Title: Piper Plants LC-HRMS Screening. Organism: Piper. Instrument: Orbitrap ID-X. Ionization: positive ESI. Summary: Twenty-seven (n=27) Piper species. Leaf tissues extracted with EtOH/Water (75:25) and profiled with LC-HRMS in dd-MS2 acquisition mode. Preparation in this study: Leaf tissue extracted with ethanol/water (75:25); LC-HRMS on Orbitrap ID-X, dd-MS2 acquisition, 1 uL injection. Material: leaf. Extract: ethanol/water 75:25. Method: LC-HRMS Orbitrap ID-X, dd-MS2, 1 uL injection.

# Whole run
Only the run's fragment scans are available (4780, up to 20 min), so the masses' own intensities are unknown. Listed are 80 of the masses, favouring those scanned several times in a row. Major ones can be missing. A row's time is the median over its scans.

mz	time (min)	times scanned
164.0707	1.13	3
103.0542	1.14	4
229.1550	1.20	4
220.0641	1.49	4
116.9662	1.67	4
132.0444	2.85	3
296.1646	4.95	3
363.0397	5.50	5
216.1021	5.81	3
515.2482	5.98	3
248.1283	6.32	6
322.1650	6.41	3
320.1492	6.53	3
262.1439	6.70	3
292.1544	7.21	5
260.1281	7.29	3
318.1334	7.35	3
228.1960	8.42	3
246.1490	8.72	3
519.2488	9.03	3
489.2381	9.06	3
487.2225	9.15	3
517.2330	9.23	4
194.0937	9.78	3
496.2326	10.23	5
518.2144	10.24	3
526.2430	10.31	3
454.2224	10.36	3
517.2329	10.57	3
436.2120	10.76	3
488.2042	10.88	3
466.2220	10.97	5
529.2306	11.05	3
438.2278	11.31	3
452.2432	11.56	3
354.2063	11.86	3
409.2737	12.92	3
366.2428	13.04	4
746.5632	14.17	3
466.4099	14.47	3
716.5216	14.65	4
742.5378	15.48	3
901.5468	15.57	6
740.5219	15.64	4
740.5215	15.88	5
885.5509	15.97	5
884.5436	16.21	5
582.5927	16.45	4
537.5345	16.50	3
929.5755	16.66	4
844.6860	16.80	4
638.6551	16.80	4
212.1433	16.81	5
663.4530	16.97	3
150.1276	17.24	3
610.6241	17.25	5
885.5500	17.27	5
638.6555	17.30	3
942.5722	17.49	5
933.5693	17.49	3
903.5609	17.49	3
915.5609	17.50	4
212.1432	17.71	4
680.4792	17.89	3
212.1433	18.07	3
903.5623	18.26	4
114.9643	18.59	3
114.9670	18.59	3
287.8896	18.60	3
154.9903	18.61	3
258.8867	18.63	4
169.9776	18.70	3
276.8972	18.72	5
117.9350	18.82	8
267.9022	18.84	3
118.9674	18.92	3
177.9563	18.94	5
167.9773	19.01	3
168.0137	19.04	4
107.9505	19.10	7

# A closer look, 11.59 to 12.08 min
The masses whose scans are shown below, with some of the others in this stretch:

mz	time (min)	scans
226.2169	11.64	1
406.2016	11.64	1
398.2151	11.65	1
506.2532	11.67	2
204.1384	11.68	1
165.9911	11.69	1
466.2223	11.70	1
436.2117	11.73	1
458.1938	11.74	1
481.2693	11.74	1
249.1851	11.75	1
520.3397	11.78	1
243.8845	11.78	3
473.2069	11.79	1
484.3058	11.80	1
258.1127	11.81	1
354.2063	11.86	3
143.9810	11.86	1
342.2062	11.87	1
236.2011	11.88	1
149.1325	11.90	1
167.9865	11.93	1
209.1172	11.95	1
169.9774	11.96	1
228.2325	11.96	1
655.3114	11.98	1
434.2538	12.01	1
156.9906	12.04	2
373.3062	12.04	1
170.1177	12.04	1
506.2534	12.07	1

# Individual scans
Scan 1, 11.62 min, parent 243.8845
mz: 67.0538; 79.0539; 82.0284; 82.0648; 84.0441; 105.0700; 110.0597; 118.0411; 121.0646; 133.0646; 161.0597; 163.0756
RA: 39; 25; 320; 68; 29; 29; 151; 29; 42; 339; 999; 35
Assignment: Not annotated.

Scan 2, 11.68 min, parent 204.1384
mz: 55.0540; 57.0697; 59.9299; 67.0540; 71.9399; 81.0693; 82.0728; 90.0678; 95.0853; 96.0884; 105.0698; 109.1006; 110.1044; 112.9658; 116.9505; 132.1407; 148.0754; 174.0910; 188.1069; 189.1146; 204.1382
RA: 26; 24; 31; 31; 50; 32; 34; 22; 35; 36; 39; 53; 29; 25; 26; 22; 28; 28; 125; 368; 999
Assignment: Composition C13H18NO+; not identified further.
Assigned peaks:
  55.0540: C4H7+
  57.0697: C4H9+
  67.0540: C5H7+
  81.0693: C6H9+
  95.0853: C7H11+
  105.0698: C8H9+ (C5H9NO lost)
  109.1006: C8H13+ (C5H5NO lost)
  148.0754: C9H10NO+ (C4H8 lost)
  174.0910: C11H12NO+ (C2H6 lost)
  188.1069: C12H14NO+ (CH4 lost)
  189.1146: C12H15NO+•
  204.1382: C13H18NO+ (precursor)

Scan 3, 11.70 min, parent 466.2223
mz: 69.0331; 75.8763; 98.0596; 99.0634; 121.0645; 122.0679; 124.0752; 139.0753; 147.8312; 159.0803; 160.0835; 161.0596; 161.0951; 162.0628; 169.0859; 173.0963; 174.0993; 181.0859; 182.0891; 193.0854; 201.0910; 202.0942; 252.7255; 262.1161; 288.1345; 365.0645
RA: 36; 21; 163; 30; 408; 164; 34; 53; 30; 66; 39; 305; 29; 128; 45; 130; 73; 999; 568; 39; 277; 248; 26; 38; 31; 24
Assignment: Composition C27H32NO6+; not identified further.
Assigned peaks:
  98.0596: C5H8NO+
  121.0645: C8H9O+
  139.0753: C8H11O2+
  159.0803: C11H11O+
  161.0596: C10H9O2+
  169.0859: C9H13O3+
  173.0963: C12H13O+
  181.0859: C10H13O3+
  201.0910: C13H13O2+

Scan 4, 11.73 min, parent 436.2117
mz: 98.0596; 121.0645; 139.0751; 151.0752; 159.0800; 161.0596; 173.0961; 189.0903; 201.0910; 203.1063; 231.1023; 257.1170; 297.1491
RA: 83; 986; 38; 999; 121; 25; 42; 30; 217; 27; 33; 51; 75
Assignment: Composition C26H30NO5+; not identified further.
Assigned peaks:
  98.0596: C5H8NO+
  121.0645: C8H9O+
  151.0752: C9H11O2+
  159.0800: C11H11O+
  173.0961: C12H13O+
  201.0910: C13H13O2+
  257.1170: C16H17O3+

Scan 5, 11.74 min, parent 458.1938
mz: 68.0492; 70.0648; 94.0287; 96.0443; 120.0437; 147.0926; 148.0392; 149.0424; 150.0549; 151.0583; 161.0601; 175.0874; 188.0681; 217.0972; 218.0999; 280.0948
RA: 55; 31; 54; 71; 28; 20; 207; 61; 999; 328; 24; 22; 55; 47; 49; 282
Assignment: Composition C26H29NNaO5+; not identified further. Another ion of the same compound would help confirm this.
Assigned peaks:
  68.0492: C4H6N+
  94.0287: C5H4NO+
  96.0443: C5H6NO+
  148.0392: C8H6NO2+
  150.0549: C8H8NO2+
  188.0681: C9H11NNaO2+
  218.0999: C7H17NNaO5+
  280.0948: C15H15NNaO3+

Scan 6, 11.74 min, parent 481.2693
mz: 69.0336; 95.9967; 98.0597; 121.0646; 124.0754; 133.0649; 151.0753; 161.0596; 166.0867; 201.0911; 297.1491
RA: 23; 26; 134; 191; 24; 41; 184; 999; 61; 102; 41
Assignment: Small ions: 151.0753 C9H11O2+, 121.0646 C8H9O+, 98.0597 C5H8NO+.

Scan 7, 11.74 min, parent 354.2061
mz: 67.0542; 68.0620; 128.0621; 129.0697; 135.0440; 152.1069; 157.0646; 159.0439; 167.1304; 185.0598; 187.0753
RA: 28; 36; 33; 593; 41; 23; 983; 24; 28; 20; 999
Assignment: Composition C22H28NO3+; not identified further.
Assigned peaks:
  129.0697: C10H9+
  135.0440: C8H7O2+
  157.0646: C11H9O+
  187.0753: C12H11O2+

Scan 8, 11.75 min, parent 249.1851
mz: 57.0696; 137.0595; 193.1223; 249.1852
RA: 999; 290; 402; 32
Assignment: Composition C16H25O2+; not identified further.
Assigned peaks:
  57.0696: C4H9+
  137.0595: C8H9O2+
  193.1223: C12H17O2+ (C4H8 lost)
  249.1852: C16H25O2+ (precursor)

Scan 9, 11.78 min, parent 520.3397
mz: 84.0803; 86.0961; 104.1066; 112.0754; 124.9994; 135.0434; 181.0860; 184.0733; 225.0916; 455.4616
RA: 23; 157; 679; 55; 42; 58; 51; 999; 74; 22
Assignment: lysophosphatidylcholine; LPC 18:2; C26H50NO7P; [M+H]+.
Assigned peaks:
  86.0961: C5H12N+
  104.1066: C5H14NO+
  112.0754: C6H10NO+
  124.9994: C2H6O4P+
  135.0434: C8H7O2+
  181.0860: C10H13O3+
  184.0733: C5H15NO4P+

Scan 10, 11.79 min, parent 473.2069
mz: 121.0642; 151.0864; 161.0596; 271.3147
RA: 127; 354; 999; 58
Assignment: Ion formula probably C28H29N2O5+.
Assigned peaks:
  121.0642: C8H9O+
  151.0864: C8H11N2O+
  161.0596: C10H9O2+

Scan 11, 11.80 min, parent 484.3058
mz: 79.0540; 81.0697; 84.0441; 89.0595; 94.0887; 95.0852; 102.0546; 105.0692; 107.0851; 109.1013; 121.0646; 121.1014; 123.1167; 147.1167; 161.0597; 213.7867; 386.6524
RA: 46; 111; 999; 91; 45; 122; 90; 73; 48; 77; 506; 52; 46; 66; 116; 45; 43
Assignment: Ion formula probably C29H42NO5+.
Assigned peaks:
  79.0540: C6H7+
  81.0697: C6H9+
  84.0441: C4H6NO+
  95.0852: C7H11+
  102.0546: C4H8NO2+
  105.0692: C8H9+
  107.0851: C8H11+
  109.1013: C8H13+
  121.0646: C8H9O+
  121.1014: C9H13+
  123.1167: C9H15+
  147.1167: C11H15+
  161.0597: C10H9O2+

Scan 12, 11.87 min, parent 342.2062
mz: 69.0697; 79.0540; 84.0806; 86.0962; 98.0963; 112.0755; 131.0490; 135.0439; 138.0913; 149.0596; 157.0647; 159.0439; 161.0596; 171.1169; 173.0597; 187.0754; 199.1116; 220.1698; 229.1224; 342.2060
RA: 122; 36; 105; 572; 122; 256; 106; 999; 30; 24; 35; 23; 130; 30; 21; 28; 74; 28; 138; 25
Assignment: Putatively Pipernonaline (C21H27NO3, [M+H]+): O=C(C=CCCCCC=Cc1ccc2c(c1)OCO2)N1CCCCC1.
Assigned peaks:
  69.0697: C5H9+
  79.0540: C6H7+
  84.0806: C5H10N+ tetrahydropyridinium (piperidine type)
  86.0962: C5H12N+
  98.0963: C6H12N+
  112.0755: C6H10NO+
  131.0490: C9H7O+
  135.0439: C8H7O2+
  138.0913: C8H12NO+
  149.0596: C9H9O2+
  157.0647: C11H9O+
  159.0439: C10H7O2+
  161.0596: C10H9O2+
  171.1169: C13H15+
  173.0597: C11H9O2+
  187.0754: C12H11O2+
  199.1116: C14H15O+
  220.1698: C14H22NO+
  229.1224: C15H17O2+
  342.2060: C21H28NO3+ (precursor)

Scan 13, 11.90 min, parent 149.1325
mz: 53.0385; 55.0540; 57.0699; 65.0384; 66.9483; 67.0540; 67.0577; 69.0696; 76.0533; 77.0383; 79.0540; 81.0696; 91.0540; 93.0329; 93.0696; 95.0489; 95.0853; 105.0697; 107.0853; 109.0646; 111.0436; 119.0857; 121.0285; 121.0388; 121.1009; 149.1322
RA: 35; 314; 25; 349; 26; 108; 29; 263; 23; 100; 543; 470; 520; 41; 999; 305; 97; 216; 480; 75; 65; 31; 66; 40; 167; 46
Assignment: Composition C11H17+; not identified further.
Assigned peaks:
  55.0540: C4H7+ (C7H10 lost)
  65.0384: C5H5+ (C6H12 lost)
  67.0540: C5H7+ (C6H10 lost)
  69.0696: C5H9+ (C6H8 lost)
  77.0383: C6H5+ (C5H12 lost)
  79.0540: C6H7+ (C5H10 lost)
  81.0696: C6H9+ (C5H8 lost)
  91.0540: C7H7+ (C4H10 lost)
  93.0696: C7H9+ (C4H8 lost)
  95.0853: C7H11+ (C4H6 lost)
  105.0697: C8H9+ (C3H8 lost)
  107.0853: C8H11+ (C3H6 lost)
  121.1009: C9H13+ (C2H4 lost)
  149.1322: C11H17+ (precursor)

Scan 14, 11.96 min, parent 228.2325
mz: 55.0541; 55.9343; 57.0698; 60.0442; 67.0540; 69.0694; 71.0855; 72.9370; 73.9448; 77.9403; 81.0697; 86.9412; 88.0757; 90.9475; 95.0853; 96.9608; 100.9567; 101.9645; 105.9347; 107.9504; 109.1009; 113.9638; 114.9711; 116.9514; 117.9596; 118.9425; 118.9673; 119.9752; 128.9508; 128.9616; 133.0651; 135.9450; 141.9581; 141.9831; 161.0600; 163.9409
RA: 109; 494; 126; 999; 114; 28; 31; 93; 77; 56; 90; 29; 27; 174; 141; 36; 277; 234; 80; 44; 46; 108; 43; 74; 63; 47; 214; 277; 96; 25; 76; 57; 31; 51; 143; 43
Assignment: C14H30NO+; most likely C14H29NO as [M+H]+. No structure assigned. Some main peaks are unassigned, so the spectrum may be mixed.

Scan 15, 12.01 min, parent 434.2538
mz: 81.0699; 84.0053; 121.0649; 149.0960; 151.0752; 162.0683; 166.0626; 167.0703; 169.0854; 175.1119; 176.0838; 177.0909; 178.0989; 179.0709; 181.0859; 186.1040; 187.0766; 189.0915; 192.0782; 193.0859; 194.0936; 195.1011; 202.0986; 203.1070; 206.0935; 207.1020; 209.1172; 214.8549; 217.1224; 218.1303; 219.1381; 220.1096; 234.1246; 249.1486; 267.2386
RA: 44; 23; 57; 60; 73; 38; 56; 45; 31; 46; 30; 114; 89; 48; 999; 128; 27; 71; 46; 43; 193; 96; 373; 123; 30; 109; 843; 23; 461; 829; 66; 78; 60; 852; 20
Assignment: Composition C24H36NO6+; not identified further.
Assigned peaks:
  81.0699: C6H9+
  121.0649: C8H9O+
  149.0960: C10H13O+
  151.0752: C9H11O2+
  167.0703: C9H11O3+
  175.1119: C12H15O+
  177.0909: C11H13O2+
  179.0709: C10H11O3+
  181.0859: C10H13O3+
  186.1040: C13H14O+•
  189.0915: C12H13O2+
  193.0859: C11H13O3+
  194.0936: C11H14O3+•
  195.1011: C11H15O3+
  202.0986: C13H14O2+•
  203.1070: C13H15O2+
  207.1020: C12H15O3+
  209.1172: C12H17O3+
  217.1224: C14H17O2+
  218.1303: C14H18O2+•
  219.1381: C14H19O2+
  249.1486: C15H21O3+

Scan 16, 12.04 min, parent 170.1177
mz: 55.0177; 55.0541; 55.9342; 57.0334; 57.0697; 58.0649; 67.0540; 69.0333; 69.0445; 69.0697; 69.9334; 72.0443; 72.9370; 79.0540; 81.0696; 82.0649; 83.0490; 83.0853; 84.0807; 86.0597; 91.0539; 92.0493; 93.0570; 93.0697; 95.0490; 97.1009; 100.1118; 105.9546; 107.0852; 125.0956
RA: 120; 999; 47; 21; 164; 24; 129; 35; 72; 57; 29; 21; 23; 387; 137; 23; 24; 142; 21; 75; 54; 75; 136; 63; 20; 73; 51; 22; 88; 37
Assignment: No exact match. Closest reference: Azelaic acid, O=C(O)CCCCCCCC(=O)O ([M+H-H2O]+ 171.1016), shifted by -0.9840 (+HN -O). (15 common, 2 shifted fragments) That gives C9H16NO2+. The link is tentative.
Assigned peaks:
  55.0177: C3H3O+
  55.0541: C4H7+
  57.0334: C3H5O+
  58.0649: C3H8N+
  67.0540: C5H7+
  69.0333: C4H5O+
  69.0697: C5H9+
  72.0443: C3H6NO+ (C6H10O lost)
  79.0540: C6H7+ (C3H9NO2 lost)
  81.0696: C6H9+ (C3H7NO2 lost)
  82.0649: C5H8N+ (C4H8O2 lost)
  83.0490: C5H7O+ (C4H9NO lost)
  83.0853: C6H11+ (C3H5NO2 lost)
  86.0597: C4H8NO+ (C5H8O lost)
  91.0539: C7H7+
  93.0697: C7H9+ (C2H7NO2 lost)
  97.1009: C7H13+ (C2H3NO2 lost)
  100.1118: C6H14N+ (C3H2O2 lost)
  107.0852: C8H11+ (CH5NO2 lost)
  125.0956: C8H13O+ (CH3NO lost)

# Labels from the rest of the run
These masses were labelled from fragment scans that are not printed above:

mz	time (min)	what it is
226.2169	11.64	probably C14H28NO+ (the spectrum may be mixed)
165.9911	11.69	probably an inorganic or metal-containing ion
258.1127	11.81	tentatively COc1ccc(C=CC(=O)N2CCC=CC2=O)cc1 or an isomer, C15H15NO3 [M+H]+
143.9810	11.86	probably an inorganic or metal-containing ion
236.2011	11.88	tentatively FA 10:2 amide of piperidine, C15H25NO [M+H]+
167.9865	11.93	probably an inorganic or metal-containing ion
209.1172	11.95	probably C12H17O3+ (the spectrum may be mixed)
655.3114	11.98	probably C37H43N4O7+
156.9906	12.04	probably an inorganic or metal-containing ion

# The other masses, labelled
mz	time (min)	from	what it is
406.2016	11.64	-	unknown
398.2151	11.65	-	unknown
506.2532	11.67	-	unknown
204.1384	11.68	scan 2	C13H18NO+
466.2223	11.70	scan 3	C27H32NO6+
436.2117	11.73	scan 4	C26H30NO5+
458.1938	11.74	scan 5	probably C26H29NNaO5+
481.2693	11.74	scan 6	unknown
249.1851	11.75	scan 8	C16H25O2+
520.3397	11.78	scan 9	LPC 18:2, C26H50NO7P [M+H]+
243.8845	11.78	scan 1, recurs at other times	unknown (perhaps background, or a peak's tail)
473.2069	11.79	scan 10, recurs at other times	tentatively C28H29N2O5+ (perhaps background, or a peak's tail)
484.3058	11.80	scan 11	tentatively C29H42NO5+
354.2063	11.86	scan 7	C22H28NO3+
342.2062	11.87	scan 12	putatively Pipernonaline, C21H27NO3 [M+H]+
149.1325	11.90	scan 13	C11H17+
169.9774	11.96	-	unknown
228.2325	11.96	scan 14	probably C14H29NO [M+H]+ (the spectrum may be mixed)
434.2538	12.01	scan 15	C24H36NO6+
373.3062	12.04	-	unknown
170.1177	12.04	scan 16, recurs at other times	C9H16NO2+ (perhaps background, or a peak's tail)
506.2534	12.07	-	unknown